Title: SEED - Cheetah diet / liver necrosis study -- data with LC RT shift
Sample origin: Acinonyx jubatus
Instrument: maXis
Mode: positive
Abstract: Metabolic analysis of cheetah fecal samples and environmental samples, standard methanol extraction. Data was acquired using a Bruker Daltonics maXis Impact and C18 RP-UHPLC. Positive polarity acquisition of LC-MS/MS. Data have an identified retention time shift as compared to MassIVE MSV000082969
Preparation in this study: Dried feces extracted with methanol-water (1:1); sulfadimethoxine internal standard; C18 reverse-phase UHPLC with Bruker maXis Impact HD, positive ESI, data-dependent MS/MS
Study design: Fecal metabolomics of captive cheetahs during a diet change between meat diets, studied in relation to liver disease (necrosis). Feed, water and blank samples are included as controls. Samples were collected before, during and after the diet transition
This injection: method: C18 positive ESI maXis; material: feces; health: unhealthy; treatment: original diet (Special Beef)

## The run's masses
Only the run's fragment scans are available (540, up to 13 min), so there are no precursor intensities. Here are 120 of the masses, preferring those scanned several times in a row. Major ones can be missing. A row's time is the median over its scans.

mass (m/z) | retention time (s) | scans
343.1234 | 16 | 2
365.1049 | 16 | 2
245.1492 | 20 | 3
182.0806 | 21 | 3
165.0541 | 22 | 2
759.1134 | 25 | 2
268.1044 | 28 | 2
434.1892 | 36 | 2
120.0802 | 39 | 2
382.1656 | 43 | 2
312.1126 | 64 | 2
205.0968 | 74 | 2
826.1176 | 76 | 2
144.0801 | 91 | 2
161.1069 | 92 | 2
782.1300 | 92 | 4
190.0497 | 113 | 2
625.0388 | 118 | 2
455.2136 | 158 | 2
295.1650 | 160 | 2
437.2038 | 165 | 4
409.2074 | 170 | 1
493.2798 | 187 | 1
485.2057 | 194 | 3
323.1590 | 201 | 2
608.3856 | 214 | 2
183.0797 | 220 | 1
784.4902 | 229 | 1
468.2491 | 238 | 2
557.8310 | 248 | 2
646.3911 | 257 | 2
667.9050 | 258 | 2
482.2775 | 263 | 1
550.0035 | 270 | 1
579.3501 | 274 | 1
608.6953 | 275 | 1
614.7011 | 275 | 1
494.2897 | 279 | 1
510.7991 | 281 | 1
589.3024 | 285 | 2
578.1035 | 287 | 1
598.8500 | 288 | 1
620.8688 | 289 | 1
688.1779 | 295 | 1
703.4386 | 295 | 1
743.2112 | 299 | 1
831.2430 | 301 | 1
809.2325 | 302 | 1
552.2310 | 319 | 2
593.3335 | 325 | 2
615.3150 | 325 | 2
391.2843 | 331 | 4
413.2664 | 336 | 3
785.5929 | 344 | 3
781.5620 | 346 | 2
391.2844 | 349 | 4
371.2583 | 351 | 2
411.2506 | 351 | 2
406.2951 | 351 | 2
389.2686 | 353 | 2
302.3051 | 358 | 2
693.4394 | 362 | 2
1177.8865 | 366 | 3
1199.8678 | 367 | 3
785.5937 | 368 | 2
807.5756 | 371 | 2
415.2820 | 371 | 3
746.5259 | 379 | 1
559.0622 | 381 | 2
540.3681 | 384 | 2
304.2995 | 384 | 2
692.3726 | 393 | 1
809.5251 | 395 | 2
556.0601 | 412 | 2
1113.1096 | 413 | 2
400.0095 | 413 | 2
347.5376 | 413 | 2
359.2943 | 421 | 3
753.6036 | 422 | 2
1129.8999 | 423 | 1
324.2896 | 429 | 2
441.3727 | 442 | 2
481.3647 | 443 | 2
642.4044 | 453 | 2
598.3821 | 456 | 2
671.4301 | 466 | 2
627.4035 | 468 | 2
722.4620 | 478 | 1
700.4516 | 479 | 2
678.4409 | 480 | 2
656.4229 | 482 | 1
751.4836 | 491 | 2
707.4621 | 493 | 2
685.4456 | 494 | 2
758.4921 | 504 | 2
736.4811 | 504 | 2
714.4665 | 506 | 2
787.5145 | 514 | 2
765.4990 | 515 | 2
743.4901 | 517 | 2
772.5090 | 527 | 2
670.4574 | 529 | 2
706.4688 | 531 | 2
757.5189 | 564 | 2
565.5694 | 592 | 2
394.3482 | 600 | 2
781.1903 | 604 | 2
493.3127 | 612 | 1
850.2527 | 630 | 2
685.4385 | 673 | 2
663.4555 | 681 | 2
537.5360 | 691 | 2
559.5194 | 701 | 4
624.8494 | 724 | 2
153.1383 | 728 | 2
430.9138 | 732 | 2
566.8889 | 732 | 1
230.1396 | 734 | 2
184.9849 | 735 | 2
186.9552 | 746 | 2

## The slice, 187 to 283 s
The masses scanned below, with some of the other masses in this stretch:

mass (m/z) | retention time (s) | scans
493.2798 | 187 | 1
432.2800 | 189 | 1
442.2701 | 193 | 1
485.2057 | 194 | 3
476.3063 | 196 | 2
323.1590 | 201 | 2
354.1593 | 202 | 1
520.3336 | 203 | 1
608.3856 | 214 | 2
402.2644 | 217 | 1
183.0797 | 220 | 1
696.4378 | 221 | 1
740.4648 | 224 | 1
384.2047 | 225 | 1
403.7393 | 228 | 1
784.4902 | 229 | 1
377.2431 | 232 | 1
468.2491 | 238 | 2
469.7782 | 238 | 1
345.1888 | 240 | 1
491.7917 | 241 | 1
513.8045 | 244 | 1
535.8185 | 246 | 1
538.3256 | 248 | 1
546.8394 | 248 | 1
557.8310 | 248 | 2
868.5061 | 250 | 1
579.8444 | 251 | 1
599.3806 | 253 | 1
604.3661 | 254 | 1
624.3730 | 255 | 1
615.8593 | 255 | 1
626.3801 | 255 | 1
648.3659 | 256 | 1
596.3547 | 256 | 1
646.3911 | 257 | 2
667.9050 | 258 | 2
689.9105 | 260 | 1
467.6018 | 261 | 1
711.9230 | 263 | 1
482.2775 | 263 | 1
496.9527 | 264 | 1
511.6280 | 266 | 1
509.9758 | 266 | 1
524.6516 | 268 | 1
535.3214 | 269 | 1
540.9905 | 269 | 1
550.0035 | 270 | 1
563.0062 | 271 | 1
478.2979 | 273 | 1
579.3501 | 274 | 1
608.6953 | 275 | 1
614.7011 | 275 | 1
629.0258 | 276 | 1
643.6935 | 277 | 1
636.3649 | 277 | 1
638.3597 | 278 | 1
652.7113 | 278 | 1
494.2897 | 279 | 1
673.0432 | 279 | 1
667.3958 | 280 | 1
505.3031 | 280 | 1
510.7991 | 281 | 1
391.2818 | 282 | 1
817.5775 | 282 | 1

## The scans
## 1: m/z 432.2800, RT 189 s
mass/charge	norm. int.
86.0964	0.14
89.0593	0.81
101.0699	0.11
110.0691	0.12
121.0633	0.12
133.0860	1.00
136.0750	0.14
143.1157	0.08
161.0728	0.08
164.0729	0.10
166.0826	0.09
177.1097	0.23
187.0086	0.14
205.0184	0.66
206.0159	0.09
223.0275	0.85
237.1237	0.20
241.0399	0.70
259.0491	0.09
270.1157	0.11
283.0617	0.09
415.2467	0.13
Ion formula probably C18H42NO10+. Confidence 0.52.
Annotated peaks:
- 86.0964 C5H12N+
- 89.0593 C4H9O2+
- 121.0633 C8H9O+
- 133.0860 C6H13O3+
- 136.0750 C8H10NO+

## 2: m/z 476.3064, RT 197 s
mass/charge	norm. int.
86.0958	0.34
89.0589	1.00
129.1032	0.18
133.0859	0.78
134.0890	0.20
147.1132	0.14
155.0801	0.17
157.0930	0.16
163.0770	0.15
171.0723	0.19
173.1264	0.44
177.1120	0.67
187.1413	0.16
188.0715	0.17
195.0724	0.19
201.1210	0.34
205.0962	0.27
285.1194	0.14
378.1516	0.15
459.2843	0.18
Ion formula probably C20H46NO11+. This scan alone may not settle the call.

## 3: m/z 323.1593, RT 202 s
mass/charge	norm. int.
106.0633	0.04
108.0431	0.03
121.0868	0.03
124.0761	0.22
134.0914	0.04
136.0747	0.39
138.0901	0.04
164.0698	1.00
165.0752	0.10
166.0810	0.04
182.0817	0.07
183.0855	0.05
The ion is C16H23N2O5+. Confidence 0.98.
Annotated peaks:
- 124.0761 C7H10NO+
- 136.0747 C8H10NO+
- 164.0698 C9H10NO2+
- 182.0817 C9H12NO3+

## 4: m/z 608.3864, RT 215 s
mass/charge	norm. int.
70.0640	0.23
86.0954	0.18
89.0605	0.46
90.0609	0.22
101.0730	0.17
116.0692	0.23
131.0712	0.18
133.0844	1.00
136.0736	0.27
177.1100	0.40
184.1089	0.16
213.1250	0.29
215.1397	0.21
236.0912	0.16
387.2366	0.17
The ion is C26H58NO14+. This scan alone may not settle the call. Confidence 0.95.
Annotated peaks:
- 133.0844 C6H13O3+
- 236.0912 C12H14NO4+

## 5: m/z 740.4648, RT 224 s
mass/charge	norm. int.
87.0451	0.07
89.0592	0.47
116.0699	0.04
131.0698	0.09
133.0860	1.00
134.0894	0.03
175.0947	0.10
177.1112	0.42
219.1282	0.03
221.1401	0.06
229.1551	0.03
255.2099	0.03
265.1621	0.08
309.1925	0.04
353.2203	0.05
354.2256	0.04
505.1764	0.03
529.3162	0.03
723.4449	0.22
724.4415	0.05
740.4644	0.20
Tentatively HO-PEG16-OH, OCCOCCOCCOCCOCCOCCOCCOCCOCCOCCOCCOCCOCCOCCOCCOCCO (C32H66O17, [M+NH4]+). Confidence 0.68.
Candidates for C32H66O17 [M+NH4]+, with the chance of each:
- HO-PEG16-OH, OCCOCCOCCOCCOCCOCCOCCOCCOCCOCCOCCOCCOCCOCCOCCOCCO, p=0.68
- other, p=0.32
Annotated peaks:
- 89.0592 C4H9O2+
- 131.0698 C6H11O3+
- 133.0860 C6H13O3+
- 175.0947 C8H15O4+
- 177.1112 C8H17O4+
- 265.1621 C12H25O6+
- 740.4644 C32H70NO17+ (precursor)

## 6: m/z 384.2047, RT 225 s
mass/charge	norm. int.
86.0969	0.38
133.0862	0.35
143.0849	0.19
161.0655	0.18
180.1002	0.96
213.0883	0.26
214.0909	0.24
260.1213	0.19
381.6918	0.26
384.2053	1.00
Low-mass fragments fit 143.0849 C11H11+, 133.0862 C6H13O3+, 86.0969 C5H12N+. Commonly read as 133.0862 (polyethylene glycol unit), 86.0969 (leucine or isoleucine immonium), though other structures fit.

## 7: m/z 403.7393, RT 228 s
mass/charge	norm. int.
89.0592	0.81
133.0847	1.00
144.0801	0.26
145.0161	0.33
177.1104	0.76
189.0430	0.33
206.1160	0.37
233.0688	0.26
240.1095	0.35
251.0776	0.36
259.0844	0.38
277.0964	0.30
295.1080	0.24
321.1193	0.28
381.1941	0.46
Low-mass fragments fit 144.0801 C10H10N+, 89.0592 C4H9O2+. Commonly read as 89.0592 (polyethylene glycol unit), though other structures fit.

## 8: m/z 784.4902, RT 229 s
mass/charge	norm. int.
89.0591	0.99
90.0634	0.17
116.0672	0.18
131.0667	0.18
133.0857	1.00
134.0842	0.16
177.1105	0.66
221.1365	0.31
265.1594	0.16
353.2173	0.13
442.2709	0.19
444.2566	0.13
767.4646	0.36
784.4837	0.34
[M+NH4]+ of C34H70O18, probably HO-PEG17-OH, OCCOCCOCCOCCOCCOCCOCCOCCOCCOCCOCCOCCOCCOCCOCCOCCOCCO. Confidence 0.78. Likely class: Organooxygen compounds.
Candidates for C34H70O18 [M+NH4]+, with the chance of each:
- HO-PEG17-OH, OCCOCCOCCOCCOCCOCCOCCOCCOCCOCCOCCOCCOCCOCCOCCOCCOCCO, p=0.78
- other, p=0.22
Annotated peaks:
- 89.0591 C4H9O2+ from *CCOCCO
- 133.0857 C6H13O3+ from *CCOCCOCCO
- 177.1105 C8H17O4+ from *CCOCCOCCOCCO
- 221.1365 C10H21O5+ from *CCOCCOCCOCCOCCO
- 265.1594 C19H21O+
- 353.2173 C16H33O8+ from *CCOCCOCCOCCOCCOCCOCCOCCO
- 767.4646 C34H71O18+ loss of NH3
- 784.4837 C34H74NO18+ (precursor)

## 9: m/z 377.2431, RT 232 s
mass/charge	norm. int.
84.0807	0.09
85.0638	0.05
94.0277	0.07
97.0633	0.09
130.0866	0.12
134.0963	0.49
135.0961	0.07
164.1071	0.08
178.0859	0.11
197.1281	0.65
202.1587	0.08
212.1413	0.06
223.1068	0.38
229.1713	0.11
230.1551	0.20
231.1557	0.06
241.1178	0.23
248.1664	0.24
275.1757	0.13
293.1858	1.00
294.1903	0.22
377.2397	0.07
Low-mass fragments fit 164.1071 C10H14NO+, 134.0963 C9H12N+, 130.0866 C6H12NO2+, 84.0807 C5H10N+. Candidate ion formulas, none certain: C21H33N2O4+ 0.43.

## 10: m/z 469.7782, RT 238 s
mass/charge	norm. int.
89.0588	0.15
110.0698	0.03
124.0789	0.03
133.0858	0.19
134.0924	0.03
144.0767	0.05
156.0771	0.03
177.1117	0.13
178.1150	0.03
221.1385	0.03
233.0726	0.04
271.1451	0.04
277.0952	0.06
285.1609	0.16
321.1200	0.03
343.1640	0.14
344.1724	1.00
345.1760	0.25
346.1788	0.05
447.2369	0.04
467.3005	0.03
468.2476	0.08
Low-mass fragments fit 133.0858 C6H13O3+, 89.0588 C4H9O2+. Commonly read as 133.0858 (polyethylene glycol unit), though other structures fit.

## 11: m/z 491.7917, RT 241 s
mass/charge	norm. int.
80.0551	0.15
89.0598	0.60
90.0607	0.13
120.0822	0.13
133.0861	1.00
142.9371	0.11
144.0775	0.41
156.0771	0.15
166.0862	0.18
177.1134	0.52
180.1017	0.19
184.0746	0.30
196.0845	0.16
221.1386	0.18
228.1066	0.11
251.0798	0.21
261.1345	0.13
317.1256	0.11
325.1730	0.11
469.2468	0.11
Low-mass fragments fit 133.0861 C6H13O3+, 89.0598 C4H9O2+. Commonly read as 133.0861 (polyethylene glycol unit), 89.0598 (polyethylene glycol unit), though other structures fit.

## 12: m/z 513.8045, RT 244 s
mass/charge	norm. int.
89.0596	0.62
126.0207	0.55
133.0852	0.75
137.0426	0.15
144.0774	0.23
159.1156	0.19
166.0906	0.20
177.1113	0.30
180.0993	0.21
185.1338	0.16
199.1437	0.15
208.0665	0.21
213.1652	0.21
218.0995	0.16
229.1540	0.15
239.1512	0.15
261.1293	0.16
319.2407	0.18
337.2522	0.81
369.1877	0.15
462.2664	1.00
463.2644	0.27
Low-mass fragments fit 159.1156 C12H15+, 89.0596 C4H9O2+. Commonly read as 89.0596 (polyethylene glycol unit), though other structures fit.

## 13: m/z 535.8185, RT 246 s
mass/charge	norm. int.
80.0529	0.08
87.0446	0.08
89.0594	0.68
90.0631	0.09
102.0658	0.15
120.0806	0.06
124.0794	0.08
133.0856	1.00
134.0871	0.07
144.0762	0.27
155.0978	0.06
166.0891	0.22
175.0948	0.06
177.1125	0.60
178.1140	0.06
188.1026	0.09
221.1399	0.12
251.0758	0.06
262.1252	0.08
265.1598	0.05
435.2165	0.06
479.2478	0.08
Low-mass fragments fit 120.0806 C8H10N+, 89.0594 C4H9O2+, 87.0446 C4H7O2+. Commonly read as 89.0594 (polyethylene glycol unit), though other structures fit.

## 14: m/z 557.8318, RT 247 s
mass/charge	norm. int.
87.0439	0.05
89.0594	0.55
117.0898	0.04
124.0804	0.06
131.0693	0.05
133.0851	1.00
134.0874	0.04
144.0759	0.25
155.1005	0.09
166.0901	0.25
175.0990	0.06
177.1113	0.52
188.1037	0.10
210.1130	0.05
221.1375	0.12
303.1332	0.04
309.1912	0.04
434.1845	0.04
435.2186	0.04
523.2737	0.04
Low-mass fragments fit 89.0594 C4H9O2+, 87.0439 C4H7O2+. Commonly read as 89.0594 (polyethylene glycol unit), though other structures fit.

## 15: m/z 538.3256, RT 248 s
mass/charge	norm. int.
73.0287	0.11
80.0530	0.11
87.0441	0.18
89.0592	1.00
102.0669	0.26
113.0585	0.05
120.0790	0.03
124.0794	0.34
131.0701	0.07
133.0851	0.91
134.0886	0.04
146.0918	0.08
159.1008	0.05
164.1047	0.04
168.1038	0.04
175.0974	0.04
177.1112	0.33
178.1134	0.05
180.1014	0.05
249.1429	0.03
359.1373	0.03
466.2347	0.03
Low-mass fragments fit 89.0592 C4H9O2+, 87.0441 C4H7O2+, 73.0287 C3H5O2+. Commonly read as 89.0592 (polyethylene glycol unit), though other structures fit.

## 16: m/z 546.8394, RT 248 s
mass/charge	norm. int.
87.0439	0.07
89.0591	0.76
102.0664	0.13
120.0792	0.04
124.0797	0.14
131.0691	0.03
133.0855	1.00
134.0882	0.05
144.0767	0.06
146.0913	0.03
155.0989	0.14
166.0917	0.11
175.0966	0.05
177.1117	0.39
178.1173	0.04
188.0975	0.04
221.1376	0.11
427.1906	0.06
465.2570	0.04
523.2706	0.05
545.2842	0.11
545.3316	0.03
Low-mass fragments fit 89.0591 C4H9O2+, 87.0439 C4H7O2+. Commonly read as 89.0591 (polyethylene glycol unit), though other structures fit.

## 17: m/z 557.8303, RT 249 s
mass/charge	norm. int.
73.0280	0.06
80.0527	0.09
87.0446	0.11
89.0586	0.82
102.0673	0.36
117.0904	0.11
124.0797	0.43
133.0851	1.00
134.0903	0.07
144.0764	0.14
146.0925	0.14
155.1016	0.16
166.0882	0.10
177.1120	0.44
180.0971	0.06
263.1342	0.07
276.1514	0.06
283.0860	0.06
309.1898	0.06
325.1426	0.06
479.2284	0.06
Low-mass fragments fit 89.0586 C4H9O2+, 87.0446 C4H7O2+, 73.0280 C3H5O2+. Commonly read as 89.0586 (polyethylene glycol unit), though other structures fit.

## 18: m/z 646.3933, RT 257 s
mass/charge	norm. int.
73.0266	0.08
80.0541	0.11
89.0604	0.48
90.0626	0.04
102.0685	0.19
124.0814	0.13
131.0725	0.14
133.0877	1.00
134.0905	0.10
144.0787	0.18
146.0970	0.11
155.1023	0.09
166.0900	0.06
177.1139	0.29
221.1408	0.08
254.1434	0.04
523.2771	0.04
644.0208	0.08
Low-mass fragments fit 146.0970 C10H12N+, 89.0604 C4H9O2+. Commonly read as 89.0604 (polyethylene glycol unit), though other structures fit.

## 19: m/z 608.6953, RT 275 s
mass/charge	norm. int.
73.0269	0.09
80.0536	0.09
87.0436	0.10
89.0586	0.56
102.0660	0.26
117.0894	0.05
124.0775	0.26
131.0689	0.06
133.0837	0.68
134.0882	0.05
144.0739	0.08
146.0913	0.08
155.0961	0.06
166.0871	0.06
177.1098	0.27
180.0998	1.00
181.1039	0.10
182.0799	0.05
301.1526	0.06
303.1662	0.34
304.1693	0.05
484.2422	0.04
Low-mass fragments fit 146.0913 C5H12N3O2+, 89.0586 C4H9O2+, 87.0436 C4H7O2+. Commonly read as 89.0586 (polyethylene glycol unit), though other structures fit.

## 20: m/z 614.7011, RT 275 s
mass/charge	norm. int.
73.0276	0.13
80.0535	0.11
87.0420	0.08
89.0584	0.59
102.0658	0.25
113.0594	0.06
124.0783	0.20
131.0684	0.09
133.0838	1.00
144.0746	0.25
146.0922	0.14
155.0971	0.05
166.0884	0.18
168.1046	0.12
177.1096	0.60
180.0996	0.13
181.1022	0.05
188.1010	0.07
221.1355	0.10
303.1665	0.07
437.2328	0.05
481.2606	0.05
Low-mass fragments fit 89.0584 C4H9O2+, 73.0276 C3H5O2+. Commonly read as 89.0584 (polyethylene glycol unit), though other structures fit.

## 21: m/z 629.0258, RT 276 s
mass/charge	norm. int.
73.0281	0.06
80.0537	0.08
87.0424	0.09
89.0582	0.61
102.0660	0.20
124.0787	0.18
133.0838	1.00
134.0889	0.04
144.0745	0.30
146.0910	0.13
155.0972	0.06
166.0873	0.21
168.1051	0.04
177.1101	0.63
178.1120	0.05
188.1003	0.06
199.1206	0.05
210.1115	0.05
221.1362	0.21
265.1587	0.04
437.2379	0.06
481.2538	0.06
Low-mass fragments fit 146.0910 C5H12N3O2+, 73.0281 C3H5O2+.

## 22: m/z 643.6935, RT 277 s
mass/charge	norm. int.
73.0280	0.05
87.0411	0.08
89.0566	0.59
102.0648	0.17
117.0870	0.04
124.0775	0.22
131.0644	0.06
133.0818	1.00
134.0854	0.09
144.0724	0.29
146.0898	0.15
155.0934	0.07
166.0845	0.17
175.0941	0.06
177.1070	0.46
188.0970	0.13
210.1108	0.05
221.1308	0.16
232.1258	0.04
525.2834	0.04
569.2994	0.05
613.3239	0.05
Low-mass fragments fit 102.0648 C3H8N3O+, 73.0280 C3H5O2+.

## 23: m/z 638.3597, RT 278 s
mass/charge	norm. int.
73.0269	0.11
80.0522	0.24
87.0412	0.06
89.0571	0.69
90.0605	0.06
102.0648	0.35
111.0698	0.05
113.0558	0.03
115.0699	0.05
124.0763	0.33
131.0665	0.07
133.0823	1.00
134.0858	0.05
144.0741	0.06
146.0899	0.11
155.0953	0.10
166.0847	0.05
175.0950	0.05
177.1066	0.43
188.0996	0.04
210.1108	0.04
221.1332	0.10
Low-mass fragments fit 124.0763 C7H10NO+, 102.0648 C3H8N3O+.

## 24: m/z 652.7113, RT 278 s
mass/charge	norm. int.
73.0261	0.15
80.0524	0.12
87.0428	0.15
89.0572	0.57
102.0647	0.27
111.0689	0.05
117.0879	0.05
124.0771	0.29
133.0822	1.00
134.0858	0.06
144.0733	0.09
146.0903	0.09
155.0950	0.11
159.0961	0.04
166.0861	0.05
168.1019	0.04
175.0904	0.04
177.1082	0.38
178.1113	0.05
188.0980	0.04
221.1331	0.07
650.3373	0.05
Low-mass fragments fit 102.0647 C3H8N3O+, 87.0428 C4H7O2+.

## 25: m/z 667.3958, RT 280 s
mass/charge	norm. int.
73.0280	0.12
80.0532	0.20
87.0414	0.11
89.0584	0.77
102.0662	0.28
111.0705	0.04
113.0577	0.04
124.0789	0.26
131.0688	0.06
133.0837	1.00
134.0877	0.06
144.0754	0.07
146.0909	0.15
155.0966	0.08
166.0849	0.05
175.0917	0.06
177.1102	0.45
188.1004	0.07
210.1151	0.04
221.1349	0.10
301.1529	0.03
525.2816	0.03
Low-mass fragments fit 146.0909 C5H12N3O2+, 144.0754 C5H10N3O2+, 89.0584 C4H9O2+, 73.0280 C3H5O2+. Commonly read as 89.0584 (polyethylene glycol unit), though other structures fit.

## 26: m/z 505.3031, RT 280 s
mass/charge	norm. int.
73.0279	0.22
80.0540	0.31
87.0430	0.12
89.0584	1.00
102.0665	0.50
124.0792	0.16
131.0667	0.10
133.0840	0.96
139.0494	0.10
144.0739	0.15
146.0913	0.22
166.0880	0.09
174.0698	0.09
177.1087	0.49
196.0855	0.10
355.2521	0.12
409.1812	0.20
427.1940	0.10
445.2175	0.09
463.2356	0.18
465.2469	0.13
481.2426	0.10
Low-mass fragments fit 146.0913 C5H12N3O2+, 139.0494 C6H7N2O2+, 89.0584 C4H9O2+, 87.0430 C4H7O2+, 73.0279 C3H5O2+. Commonly read as 89.0584 (polyethylene glycol unit), though other structures fit.

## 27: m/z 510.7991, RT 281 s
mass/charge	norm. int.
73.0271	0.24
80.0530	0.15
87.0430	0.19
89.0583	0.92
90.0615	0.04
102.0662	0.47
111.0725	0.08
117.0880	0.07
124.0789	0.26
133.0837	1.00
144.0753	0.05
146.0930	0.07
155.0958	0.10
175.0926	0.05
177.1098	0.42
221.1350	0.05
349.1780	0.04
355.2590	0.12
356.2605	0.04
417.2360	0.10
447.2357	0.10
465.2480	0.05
Low-mass fragments fit 89.0583 C4H9O2+, 87.0430 C4H7O2+, 73.0271 C3H5O2+. Commonly read as 89.0583 (polyethylene glycol unit), though other structures fit.

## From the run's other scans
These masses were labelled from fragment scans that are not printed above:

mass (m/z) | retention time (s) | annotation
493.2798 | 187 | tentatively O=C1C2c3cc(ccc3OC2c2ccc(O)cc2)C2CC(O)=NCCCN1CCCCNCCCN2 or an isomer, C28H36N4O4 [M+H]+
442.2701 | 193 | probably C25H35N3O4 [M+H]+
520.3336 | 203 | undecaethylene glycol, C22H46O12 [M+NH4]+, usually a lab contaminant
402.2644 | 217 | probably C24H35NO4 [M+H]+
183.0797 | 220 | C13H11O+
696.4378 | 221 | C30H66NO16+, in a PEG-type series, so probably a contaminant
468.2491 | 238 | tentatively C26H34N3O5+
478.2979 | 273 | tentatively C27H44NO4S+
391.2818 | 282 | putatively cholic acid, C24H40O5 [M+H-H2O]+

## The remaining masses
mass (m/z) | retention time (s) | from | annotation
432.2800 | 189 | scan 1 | tentatively C18H42NO10+
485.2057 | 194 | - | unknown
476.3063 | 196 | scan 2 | tentatively C20H46NO11+
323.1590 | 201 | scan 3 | C16H23N2O5+
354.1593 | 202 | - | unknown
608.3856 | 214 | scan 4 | probably C26H58NO14+, in a PEG-type series, so probably a contaminant
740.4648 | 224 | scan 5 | tentatively HO-PEG16-OH, C32H66O17 [M+NH4]+, usually a lab contaminant
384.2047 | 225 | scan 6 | unknown
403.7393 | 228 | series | likely an ethoxylated polymer, in a series with steps of C2H4O
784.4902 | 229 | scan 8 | likely HO-PEG17-OH, C34H70O18 [M+NH4]+, usually a lab contaminant
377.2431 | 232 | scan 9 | unknown
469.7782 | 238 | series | likely an ethoxylated polymer, in a series with steps of C2H4O
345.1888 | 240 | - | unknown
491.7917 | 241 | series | likely an ethoxylated polymer, in a series with steps of C2H4O
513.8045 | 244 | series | likely an ethoxylated polymer, in a series with steps of C2H4O
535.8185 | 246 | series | likely an ethoxylated polymer, in a series with steps of C2H4O
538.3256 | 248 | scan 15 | unknown
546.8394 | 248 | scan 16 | unknown
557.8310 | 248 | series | likely an ethoxylated polymer, in a series with steps of C2H4O
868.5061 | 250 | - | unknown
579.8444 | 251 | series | likely an ethoxylated polymer, in a series with steps of C2H4O
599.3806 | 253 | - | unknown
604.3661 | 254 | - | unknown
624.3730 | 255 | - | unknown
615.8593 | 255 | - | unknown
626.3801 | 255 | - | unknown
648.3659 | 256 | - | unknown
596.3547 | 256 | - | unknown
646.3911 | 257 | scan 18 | unknown
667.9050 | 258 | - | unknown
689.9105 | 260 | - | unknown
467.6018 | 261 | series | likely an ethoxylated polymer, in a series with steps of C2H4O
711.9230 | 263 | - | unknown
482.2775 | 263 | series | likely an ethoxylated polymer, in a series with steps of C2H4O
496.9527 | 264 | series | likely an ethoxylated polymer, in a series with steps of C2H4O
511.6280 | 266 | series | likely an ethoxylated polymer, in a series with steps of C2H4O
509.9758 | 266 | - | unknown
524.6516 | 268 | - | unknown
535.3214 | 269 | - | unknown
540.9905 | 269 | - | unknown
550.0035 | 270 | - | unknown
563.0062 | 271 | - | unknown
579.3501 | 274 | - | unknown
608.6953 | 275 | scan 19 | unknown
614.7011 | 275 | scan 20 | unknown
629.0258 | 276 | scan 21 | unknown
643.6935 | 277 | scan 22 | unknown
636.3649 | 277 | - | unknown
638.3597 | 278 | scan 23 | unknown
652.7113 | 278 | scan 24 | unknown
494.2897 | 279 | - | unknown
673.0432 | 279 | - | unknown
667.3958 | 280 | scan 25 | unknown
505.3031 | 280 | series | likely an ethoxylated polymer, in a series with steps of C2H4O
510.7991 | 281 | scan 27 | unknown
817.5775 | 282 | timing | probably [2M+H]+ of the molecule that gives 391.2818 (putatively cholic acid)

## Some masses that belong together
- At 282 s, 2 masses probably come from one molecule, putatively cholic acid (C24H40O5): 391.2818 [M+H-H2O]+ and 817.5775 [2M+H]+.